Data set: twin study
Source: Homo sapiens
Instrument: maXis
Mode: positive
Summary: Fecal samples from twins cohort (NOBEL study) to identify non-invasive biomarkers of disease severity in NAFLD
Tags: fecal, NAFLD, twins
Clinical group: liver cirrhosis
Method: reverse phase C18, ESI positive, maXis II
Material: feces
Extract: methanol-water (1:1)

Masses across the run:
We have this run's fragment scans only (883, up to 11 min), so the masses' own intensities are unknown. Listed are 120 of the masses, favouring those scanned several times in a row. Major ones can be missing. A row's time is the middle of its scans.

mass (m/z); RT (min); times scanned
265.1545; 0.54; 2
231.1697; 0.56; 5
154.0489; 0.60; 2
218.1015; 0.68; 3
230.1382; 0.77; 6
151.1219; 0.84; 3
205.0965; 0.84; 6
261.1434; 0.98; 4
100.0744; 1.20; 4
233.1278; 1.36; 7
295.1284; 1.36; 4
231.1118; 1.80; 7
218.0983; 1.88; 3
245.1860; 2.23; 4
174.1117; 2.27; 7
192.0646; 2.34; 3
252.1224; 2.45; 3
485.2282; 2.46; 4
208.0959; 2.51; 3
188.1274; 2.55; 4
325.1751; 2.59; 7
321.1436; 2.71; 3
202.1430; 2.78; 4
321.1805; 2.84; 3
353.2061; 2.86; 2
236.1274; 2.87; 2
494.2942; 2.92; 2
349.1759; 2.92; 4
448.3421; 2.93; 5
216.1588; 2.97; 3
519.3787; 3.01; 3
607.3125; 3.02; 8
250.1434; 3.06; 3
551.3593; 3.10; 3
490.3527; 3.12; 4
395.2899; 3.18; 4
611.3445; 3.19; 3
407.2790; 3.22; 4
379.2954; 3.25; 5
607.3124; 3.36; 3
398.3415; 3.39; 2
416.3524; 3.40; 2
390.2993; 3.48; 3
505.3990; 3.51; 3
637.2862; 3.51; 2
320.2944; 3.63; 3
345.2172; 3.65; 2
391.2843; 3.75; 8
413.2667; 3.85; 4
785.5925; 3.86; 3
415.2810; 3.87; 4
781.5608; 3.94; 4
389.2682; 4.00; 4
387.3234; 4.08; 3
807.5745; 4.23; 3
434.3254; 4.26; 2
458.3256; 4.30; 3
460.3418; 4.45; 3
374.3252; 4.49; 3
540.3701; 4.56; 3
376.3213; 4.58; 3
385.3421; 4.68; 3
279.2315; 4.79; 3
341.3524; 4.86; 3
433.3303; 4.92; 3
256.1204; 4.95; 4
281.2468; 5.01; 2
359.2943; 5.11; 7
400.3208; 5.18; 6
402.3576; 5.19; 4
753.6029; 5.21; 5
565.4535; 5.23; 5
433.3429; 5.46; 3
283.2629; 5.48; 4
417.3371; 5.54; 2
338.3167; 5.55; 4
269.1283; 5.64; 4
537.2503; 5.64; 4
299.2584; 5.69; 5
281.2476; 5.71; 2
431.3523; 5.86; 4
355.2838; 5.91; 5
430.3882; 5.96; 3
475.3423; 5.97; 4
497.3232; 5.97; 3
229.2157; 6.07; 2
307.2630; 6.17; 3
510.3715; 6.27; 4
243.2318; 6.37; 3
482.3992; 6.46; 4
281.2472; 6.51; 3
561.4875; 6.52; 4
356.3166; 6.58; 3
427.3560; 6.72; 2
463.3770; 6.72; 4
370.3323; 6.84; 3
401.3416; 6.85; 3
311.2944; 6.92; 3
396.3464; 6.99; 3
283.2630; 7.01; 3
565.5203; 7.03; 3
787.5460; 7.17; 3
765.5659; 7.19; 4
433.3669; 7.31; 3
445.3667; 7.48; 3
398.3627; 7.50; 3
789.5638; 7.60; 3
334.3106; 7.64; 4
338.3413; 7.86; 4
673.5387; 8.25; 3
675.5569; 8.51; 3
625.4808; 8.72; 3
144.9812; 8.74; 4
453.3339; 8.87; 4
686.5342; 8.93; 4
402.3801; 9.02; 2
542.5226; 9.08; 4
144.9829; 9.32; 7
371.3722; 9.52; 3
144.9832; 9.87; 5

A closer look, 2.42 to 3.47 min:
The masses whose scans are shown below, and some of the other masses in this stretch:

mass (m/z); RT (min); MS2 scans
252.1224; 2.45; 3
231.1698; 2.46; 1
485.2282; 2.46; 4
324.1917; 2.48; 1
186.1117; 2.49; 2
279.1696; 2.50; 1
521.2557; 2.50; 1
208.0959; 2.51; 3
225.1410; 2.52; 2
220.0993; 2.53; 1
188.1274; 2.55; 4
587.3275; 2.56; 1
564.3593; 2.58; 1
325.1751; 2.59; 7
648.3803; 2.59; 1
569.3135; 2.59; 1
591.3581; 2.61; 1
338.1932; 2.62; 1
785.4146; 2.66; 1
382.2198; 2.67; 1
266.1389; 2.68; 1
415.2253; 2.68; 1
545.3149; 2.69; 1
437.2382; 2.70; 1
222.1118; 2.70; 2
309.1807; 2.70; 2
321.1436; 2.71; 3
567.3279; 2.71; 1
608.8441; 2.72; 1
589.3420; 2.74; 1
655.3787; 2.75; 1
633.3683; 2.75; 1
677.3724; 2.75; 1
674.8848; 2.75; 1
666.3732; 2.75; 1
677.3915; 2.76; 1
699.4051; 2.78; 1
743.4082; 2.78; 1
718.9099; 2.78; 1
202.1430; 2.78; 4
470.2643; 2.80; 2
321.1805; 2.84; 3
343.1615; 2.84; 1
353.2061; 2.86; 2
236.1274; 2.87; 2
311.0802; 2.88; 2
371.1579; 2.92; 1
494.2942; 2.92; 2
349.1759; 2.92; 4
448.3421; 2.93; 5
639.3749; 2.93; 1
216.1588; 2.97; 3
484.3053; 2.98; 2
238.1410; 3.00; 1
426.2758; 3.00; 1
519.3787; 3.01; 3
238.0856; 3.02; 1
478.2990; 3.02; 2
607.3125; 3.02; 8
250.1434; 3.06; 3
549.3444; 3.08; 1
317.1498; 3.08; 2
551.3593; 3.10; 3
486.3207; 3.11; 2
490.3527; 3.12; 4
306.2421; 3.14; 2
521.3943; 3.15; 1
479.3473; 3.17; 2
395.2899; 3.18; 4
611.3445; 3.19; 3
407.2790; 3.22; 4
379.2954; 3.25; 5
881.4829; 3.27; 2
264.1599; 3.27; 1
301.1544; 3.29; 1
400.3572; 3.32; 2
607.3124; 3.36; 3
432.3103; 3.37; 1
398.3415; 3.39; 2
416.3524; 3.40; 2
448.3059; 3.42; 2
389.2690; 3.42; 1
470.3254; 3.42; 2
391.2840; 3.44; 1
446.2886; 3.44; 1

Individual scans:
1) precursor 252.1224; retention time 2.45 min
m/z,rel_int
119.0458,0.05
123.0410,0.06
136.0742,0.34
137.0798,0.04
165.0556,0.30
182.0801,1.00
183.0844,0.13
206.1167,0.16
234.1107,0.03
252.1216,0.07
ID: [M+H]+ of C13H17NO4. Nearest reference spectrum Tyr-C4:0, CCCC(=O)NC(Cc1ccc(O)cc1)C(=O)O; the fit is partial, so an isomer is as likely.
Peak formulas, by exact mass:
252.1216 precursor
206.1167 C12H16NO2+ (CH2O2 lost)
182.0801 C9H12NO3+ (C4H6O lost)
165.0556 C12H7N+•
136.0742 C8H10NO+

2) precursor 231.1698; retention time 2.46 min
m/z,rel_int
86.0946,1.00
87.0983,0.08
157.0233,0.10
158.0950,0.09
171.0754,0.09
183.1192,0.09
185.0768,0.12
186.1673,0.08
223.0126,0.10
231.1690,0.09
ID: The ion is C11H23N2O3+. A better scan would help confirm this. Some main peaks are unassigned, so the spectrum may be mixed.

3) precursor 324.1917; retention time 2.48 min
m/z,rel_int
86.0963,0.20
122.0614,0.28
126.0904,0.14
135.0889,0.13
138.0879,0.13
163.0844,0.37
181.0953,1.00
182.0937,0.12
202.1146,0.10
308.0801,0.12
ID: Best ion formula, uncertain: C16H26N3O4+.
Peak formulas, by exact mass:
181.0953 C9H13N2O2+
126.0904 C7H12NO+
86.0963 C5H12N+

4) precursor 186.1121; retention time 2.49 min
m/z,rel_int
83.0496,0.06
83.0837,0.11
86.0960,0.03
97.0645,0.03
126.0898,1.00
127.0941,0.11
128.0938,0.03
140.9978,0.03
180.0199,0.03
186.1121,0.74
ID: Ion C9H16NO3+, likely [M+H]+ of C9H15NO3; structure open. A better scan would help confirm this.
Peak formulas, by exact mass:
186.1121 precursor
126.0898 C7H12NO+ (C2H4O2 lost)

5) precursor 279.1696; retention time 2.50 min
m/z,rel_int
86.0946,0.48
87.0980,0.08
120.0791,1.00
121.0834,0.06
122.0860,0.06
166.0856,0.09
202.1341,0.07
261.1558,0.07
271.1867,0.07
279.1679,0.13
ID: Ion C15H23N2O3+, likely [M+H]+ of C15H22N2O3; structure open. Class: Carboxylic acids and derivatives.
Possible structures for C15H22N2O3 [M+H]+ (probability):
H-Leu-Phe-OH, CC(C)CC(N)C(=O)NC(Cc1ccccc1)C(=O)O, p=0.21
H-Ile-Phe, CCC(C)C(N)C(=O)NC(Cc1ccccc1)C(=O)O, p=0.17
other, p=0.62
Peak formulas, by exact mass:
279.1679 precursor
166.0856 C9H12NO2+
120.0791 C8H10N+

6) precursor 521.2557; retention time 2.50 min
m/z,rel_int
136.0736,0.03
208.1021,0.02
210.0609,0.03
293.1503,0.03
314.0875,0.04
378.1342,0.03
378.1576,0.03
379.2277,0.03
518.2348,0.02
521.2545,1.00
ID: Best ion formula, uncertain: C22H42NaO12+. This ion alone may not settle the call.

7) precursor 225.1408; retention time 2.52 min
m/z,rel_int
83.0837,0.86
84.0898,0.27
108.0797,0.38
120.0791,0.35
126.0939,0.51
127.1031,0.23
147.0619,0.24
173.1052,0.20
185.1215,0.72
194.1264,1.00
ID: Small ions: 108.0797 C7H10N+.

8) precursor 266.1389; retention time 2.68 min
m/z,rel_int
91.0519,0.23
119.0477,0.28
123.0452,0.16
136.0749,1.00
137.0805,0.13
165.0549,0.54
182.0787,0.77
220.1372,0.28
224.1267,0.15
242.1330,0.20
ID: The ion is C14H20NO4+. A better scan would help confirm this.

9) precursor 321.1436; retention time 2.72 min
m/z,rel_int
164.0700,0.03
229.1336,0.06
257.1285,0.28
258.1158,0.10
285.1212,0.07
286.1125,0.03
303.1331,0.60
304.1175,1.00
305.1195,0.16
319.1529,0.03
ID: The ion is C16H21N2O5+.
Peak formulas, by exact mass:
304.1175 C16H18NO5+ (NH3 lost)
303.1331 C16H19N2O4+ (H2O lost)
285.1212 C16H17N2O3+ (2 H2O lost)

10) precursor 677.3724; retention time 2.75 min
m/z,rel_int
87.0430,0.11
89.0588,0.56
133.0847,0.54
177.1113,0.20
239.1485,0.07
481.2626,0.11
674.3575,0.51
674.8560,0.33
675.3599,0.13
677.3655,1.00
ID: Small ions: 89.0588 C4H9O2+, 87.0430 C4H7O2+.

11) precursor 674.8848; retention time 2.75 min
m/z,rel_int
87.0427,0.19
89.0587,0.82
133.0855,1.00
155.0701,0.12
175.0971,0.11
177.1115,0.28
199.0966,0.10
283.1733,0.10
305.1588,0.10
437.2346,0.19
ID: Small ions: 133.0855 C6H13O3+, 89.0587 C4H9O2+, 87.0427 C4H7O2+.

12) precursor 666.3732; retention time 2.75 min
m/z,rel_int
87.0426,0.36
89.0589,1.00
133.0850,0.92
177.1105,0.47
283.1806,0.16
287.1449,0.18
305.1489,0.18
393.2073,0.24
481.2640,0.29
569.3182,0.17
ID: Small ions: 133.0850 C6H13O3+, 89.0589 C4H9O2+, 87.0426 C4H7O2+.

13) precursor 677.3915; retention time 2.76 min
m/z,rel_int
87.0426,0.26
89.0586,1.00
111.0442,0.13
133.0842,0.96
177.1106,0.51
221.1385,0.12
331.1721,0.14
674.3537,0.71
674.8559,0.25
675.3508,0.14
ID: Small ions: 89.0586 C4H9O2+.

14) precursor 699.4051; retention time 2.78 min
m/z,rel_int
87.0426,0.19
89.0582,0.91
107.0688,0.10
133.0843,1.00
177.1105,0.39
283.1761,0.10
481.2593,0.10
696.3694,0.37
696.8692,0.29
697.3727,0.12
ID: Ion C36H55N6O8+, likely [2M+H]+ of C18H27N3O4; structure open. This ion alone may not settle the call.
Peak formulas, by exact mass:
107.0688 C4H11O3+
87.0426 C4H7O2+

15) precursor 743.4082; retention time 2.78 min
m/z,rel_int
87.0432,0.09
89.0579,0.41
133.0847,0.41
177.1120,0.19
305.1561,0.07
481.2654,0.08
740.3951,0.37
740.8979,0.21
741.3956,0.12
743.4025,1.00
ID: Small ions: 87.0432 C4H7O2+.

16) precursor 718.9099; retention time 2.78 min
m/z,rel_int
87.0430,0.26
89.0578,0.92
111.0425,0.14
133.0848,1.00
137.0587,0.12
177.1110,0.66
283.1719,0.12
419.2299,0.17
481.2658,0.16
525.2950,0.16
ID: Small ions: 87.0430 C4H7O2+.

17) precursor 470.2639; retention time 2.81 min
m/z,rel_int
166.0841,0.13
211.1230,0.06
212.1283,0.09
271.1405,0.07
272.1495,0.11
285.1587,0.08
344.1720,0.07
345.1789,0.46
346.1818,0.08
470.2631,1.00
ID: Best ion formula, uncertain: C26H36N3O5+.
Peak formulas, by exact mass:
470.2631 precursor
345.1789 C19H25N2O4+
344.1720 C19H24N2O4+•
285.1587 C17H21N2O2+
272.1495 C16H20N2O2+•
271.1405 C13H21NO5+•
212.1283 C14H16N2+•

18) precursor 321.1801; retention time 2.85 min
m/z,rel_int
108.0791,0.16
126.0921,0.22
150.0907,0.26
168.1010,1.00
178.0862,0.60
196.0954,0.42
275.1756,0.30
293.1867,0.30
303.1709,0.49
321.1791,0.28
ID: Best ion formula, uncertain: C17H25N2O4+. A better scan would help confirm this.

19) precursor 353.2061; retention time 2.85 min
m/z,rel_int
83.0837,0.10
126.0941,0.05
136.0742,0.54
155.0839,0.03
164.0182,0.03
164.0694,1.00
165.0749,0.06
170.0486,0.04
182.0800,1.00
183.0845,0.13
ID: Best ion formula, uncertain: C18H29N2O5+.
Peak formulas, by exact mass:
182.0800 C9H12NO3+
164.0694 C9H10NO2+
136.0742 C8H10NO+

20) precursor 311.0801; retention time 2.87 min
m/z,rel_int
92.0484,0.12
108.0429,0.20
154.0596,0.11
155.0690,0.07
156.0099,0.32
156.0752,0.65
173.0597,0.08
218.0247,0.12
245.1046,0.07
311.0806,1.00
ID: Likely Sulfadimethoxine, COc1cc(NS(=O)(=O)c2ccc(N)cc2)nc(OC)n1 (C12H14N4O4S, [M+H]+). Class: Benzene and substituted derivatives.
Possible structures for C12H14N4O4S [M+H]+ (probability):
Sulfadimethoxine, COc1cc(NS(=O)(=O)c2ccc(N)cc2)nc(OC)n1, p=0.77
sulphamoprine, COc1cc(OC)nc(NS(=O)(=O)c2ccc(N)cc2)n1, p=0.09
Sulfadoxine, COc1ncnc(NS(=O)(=O)c2ccc(N)cc2)c1OC, p=0.05
other, p=0.09
Peak formulas, by exact mass:
311.0806 precursor
218.0247 C11H8NO2S+ (CH7N3O2 lost)
156.0752 C6H10N3O2+ (piece *Nc1cc(OC)nc(OC)n1)
156.0099 C6H6NO2S+ (piece *S(=O)(=O)c1ccc(N)cc1)
155.0690 C8H11O3+
154.0596 C6H8N3O2+ (piece *Nc1cc(OC)nc(OC)n1)
108.0429 C6H6NO+
92.0484 C6H6N+ (piece *c1ccc(N)cc1)

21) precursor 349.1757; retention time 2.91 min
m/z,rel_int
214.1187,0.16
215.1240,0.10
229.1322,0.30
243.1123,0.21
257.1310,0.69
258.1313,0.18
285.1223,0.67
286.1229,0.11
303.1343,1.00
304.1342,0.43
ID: Best ion formula, uncertain: C18H25N2O5+. A better scan would help confirm this.

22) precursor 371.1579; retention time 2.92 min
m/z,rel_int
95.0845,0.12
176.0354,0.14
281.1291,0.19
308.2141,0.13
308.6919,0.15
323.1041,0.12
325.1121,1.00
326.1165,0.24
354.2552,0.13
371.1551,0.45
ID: Best ion formula, uncertain: C18H24N2NaO5+. This ion alone may not settle the call.
Peak formulas, by exact mass:
371.1551 precursor
325.1121 C16H18N2NaO4+ (C2H6O lost)
95.0845 C7H11+

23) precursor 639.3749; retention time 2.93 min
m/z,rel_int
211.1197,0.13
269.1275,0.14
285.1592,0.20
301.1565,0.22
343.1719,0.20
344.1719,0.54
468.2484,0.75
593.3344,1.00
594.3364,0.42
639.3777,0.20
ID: Best ion formula, uncertain: C35H51N4O7+. A better scan would help confirm this.
Peak formulas, by exact mass:
344.1719 C22H22N3O+
343.1719 C17H27O7+
301.1565 C22H21O+
285.1592 C17H21N2O2+
269.1275 C16H17N2O2+
211.1197 C11H17NO3+•

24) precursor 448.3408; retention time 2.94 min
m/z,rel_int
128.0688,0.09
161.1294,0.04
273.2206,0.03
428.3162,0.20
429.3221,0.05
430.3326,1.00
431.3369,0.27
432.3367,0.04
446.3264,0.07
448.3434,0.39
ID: The ion is C27H46NO4+. A better scan would help confirm this.

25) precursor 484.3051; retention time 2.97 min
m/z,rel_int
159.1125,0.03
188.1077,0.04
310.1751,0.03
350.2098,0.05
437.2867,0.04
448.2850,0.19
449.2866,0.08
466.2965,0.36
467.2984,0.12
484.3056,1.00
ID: Unassigned.

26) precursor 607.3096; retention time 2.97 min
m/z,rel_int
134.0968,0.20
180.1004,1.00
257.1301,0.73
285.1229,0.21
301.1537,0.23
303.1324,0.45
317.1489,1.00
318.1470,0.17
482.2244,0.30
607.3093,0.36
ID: Ion C33H43N4O7+, likely [M+H]+ of C33H42N4O7; structure open. Class: Tetrapyrroles and derivatives. A better scan would help confirm this.
Peak formulas, by exact mass:
607.3093 precursor
482.2244 C26H32N3O6+
318.1470 C21H20NO2+
317.1489 C17H21N2O4+
303.1324 C16H19N2O4+
301.1537 C17H21N2O3+
285.1229 C16H17N2O3+
257.1301 C20H17+
180.1004 C10H14NO2+

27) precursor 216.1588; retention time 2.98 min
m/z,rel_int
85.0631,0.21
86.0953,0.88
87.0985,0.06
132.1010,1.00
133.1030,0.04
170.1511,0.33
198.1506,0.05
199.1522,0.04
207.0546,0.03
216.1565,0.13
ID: Ion C11H22NO3+, likely [M+H]+ of C11H21NO3; structure open. Class: Carboxylic acids and derivatives. A better scan would help confirm this.
Peak formulas, by exact mass:
216.1565 precursor
132.1010 C6H14NO2+ (C5H8O lost)
86.0953 C5H12N+

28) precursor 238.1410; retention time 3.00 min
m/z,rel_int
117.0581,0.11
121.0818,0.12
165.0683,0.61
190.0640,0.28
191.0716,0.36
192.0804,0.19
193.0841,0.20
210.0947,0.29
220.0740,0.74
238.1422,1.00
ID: Appears at about the same time as scan 27, and together they fit one molecule, C11H21NO3, as [M+H]+ there and [M+Na]+ here. The ion is then C11H21NNaO3+.

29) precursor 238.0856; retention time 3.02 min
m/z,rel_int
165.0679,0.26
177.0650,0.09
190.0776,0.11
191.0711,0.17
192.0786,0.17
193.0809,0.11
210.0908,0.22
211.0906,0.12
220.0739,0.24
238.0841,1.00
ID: The ion is C15H12NO2+.

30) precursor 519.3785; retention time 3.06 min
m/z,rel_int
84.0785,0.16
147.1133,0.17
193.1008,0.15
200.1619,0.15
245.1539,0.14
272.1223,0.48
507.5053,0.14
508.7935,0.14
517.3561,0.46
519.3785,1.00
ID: Best ion formula, uncertain: C30H51N2O5+. A better scan would help confirm this.

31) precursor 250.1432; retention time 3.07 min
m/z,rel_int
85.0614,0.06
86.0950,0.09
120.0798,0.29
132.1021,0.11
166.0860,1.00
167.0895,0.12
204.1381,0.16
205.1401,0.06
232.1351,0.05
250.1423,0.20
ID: [M+H]+, C14H19NO3, O=C(CCCC)NC(Cc1ccccc1)C(=O)O, 2-pentanamido-3-phenylpropanoic acid [level 2] Isomers are not excluded.
Peak formulas, by exact mass:
250.1423 precursor
166.0860 C9H12NO2+ (piece *NC(Cc1ccccc1)C(=O)O)
120.0798 C8H10N+ phenylalanine immonium
86.0950 C5H12N+

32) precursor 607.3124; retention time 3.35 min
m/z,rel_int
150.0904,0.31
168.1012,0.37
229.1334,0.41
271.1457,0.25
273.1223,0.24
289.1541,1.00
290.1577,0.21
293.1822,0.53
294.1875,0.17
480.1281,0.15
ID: Best ion formula, uncertain: C33H43N4O7+. A better scan would help confirm this.
Possible structures for C33H42N4O7 [M+H]+ (probability):
C=CC1=C(C)C(Cc2[nH]c(Cc3[nH]c(C=C4NC(=O)C(C)C4CC)c(C)c3CC(O)C(=O)O)c(CCC(=O)O)c2C)NC1=O, p=0.09
CCC1=C(C)C(Cc2[nH]c(CC34NC(C=C5NC(=O)C(C)C5CC)=C(C)C3(CCC(=O)O)O4)c(CCC(=O)O)c2C)=NC1=O, p=0.05
CCC1=C(C)C(Cc2[nH]c(CC3=C(CCC(=O)O)C(=CO)C(C=C4NC(=O)C(C)C4CC)N3)c(CCC(=O)O)c2C)=NC1=O, p=0.05
other, p=0.81
Peak formulas, by exact mass:
289.1541 C16H21N2O3+
273.1223 C15H17N2O3+
271.1457 C21H19+
168.1012 C9H14NO2+
150.0904 C9H12NO+

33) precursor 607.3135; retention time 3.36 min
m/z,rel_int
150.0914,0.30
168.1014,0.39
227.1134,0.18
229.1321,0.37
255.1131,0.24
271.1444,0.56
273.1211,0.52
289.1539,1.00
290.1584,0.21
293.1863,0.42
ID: Best ion formula, uncertain: C33H43N4O7+. A better scan would help confirm this.
Possible structures for C33H42N4O7 [M+H]+ (probability):
C=CC1=C(C)C(Cc2[nH]c(Cc3[nH]c(C=C4NC(=O)C(C)C4CC)c(C)c3CC(O)C(=O)O)c(CCC(=O)O)c2C)NC1=O, p=0.07
CCC1=C(C)C(Cc2[nH]c(CC34NC(C=C5NC(=O)C(C)C5CC)=C(C)C3(CCC(=O)O)O4)c(CCC(=O)O)c2C)=NC1=O, p=0.04
CCC1=C(C)C(Cc2[nH]c(CC3=C(CCC(=O)O)C(=CO)C(C=C4NC(=O)C(C)C4CC)N3)c(CCC(=O)O)c2C)=NC1=O, p=0.04
other, p=0.85
Peak formulas, by exact mass:
293.1863 C19H23N3+•
289.1539 C16H21N2O3+
273.1211 C15H17N2O3+
229.1321 C14H17N2O+
168.1014 C9H14NO2+

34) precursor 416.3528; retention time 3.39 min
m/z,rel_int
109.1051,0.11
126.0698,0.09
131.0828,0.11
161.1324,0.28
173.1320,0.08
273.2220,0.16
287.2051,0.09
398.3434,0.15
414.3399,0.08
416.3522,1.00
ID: Small ions: 173.1320 C13H17+.

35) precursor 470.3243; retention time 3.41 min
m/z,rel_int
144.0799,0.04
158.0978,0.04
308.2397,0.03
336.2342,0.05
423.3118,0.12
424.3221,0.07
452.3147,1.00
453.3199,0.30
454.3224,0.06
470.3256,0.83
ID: Best ion formula, uncertain: C29H44NO4+.
Peak formulas, by exact mass:
470.3256 precursor
452.3147 C29H42NO3+ (H2O lost)
423.3118 C28H41NO2+•

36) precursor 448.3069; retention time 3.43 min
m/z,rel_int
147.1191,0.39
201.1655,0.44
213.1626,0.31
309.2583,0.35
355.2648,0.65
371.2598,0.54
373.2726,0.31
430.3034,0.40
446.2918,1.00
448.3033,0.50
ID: The ion is C26H42NO5+. A better scan would help confirm this.

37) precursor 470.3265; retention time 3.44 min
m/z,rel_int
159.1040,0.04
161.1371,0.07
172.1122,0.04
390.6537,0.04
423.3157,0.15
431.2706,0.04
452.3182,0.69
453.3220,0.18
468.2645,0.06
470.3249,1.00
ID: Best ion formula, uncertain: C29H44NO4+. A better scan would help confirm this.

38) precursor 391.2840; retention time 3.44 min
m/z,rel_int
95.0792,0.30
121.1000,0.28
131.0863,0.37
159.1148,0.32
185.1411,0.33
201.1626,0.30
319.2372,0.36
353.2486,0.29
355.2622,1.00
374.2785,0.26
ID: The ion is C24H39O4+.

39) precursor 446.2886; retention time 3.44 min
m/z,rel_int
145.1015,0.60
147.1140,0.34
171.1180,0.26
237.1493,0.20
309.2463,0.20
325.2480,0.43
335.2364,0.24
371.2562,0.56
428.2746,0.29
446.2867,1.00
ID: Best ion formula, uncertain: C26H40NO5+.

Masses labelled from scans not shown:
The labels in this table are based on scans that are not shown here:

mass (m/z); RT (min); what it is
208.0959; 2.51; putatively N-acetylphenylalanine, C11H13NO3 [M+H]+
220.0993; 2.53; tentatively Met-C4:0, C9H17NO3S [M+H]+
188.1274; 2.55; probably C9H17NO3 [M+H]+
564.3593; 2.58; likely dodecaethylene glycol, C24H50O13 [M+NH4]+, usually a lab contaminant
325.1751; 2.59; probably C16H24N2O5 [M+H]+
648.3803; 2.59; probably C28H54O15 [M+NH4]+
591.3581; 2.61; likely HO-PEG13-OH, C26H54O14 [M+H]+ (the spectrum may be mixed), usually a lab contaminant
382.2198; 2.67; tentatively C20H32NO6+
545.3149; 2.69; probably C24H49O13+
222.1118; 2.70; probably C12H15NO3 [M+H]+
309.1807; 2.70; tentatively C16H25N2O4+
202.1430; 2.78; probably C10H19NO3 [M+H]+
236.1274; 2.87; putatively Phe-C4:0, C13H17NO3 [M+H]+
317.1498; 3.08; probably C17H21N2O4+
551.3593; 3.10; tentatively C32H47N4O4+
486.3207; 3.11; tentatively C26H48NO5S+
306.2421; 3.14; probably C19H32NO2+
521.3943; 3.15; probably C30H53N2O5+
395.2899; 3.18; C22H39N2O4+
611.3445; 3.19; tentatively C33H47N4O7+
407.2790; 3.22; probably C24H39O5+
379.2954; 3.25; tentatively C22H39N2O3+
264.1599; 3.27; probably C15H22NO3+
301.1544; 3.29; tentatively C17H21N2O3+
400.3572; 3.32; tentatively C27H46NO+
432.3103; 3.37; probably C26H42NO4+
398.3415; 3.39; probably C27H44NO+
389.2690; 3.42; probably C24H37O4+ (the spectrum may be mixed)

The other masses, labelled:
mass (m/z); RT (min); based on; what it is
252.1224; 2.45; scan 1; tentatively Tyr-C4:0 or an isomer, C13H17NO4 [M+H]+
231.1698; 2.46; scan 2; probably C11H23N2O3+ (the spectrum may be mixed)
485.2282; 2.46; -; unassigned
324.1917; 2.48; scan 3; tentatively C16H26N3O4+
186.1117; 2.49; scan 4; probably C9H15NO3 [M+H]+
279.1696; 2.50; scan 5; probably C15H22N2O3 [M+H]+
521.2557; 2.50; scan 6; tentatively C22H42NaO12+
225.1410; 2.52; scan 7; unassigned
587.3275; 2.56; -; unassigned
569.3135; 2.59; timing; probably [M+Na]+ of the molecule that gives 564.3593 (likely dodecaethylene glycol), usually a lab contaminant
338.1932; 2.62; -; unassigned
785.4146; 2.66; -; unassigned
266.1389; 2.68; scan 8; probably C14H20NO4+
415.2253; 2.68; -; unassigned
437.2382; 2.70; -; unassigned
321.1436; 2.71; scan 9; C16H21N2O5+
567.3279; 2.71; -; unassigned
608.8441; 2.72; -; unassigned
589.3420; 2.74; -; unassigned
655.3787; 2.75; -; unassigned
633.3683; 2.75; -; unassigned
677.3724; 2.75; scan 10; unassigned
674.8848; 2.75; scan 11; unassigned
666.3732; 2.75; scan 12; unassigned
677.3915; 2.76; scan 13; unassigned
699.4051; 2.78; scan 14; probably C18H27N3O4 [2M+H]+
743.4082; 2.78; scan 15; unassigned
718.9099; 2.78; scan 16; unassigned
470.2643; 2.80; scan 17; tentatively C26H36N3O5+
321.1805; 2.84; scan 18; tentatively C17H25N2O4+
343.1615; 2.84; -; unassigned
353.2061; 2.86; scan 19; tentatively C18H29N2O5+
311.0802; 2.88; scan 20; likely Sulfadimethoxine, C12H14N4O4S [M+H]+, often an added standard
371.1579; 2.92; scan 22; tentatively C18H24N2NaO5+
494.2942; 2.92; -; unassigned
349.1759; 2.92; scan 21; tentatively C18H25N2O5+
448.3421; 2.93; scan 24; probably C27H46NO4+
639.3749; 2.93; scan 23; tentatively C35H51N4O7+
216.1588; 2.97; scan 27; probably C11H21NO3 [M+H]+
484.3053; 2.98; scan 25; unassigned
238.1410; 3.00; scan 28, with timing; probably [M+Na]+ of the molecule that gives 216.1588 (C11H21NO3)
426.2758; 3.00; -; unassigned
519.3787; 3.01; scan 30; tentatively C30H51N2O5+
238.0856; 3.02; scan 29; probably C15H12NO2+
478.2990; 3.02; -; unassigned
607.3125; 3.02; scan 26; probably C33H42N4O7 [M+H]+
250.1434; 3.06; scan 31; putatively 2-pentanamido-3-phenylpropanoic acid, C14H19NO3 [M+H]+
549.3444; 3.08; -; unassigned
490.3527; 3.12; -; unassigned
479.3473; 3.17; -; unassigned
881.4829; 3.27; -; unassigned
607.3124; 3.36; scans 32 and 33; tentatively C33H43N4O7+
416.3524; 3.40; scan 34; unassigned
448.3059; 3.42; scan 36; probably C26H42NO5+
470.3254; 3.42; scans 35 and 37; tentatively C29H44NO4+
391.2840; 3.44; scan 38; probably C24H39O4+
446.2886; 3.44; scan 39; tentatively C26H40NO5+

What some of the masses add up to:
- At 2.58 min, 2 masses probably come from one molecule, likely dodecaethylene glycol (C24H50O13), usually a lab contaminant: 564.3593 [M+NH4]+ and 569.3135 [M+Na]+.
- At 2.97 min, 2 masses probably come from one molecule, C11H21NO3: 216.1588 [M+H]+ and 238.1410 [M+Na]+.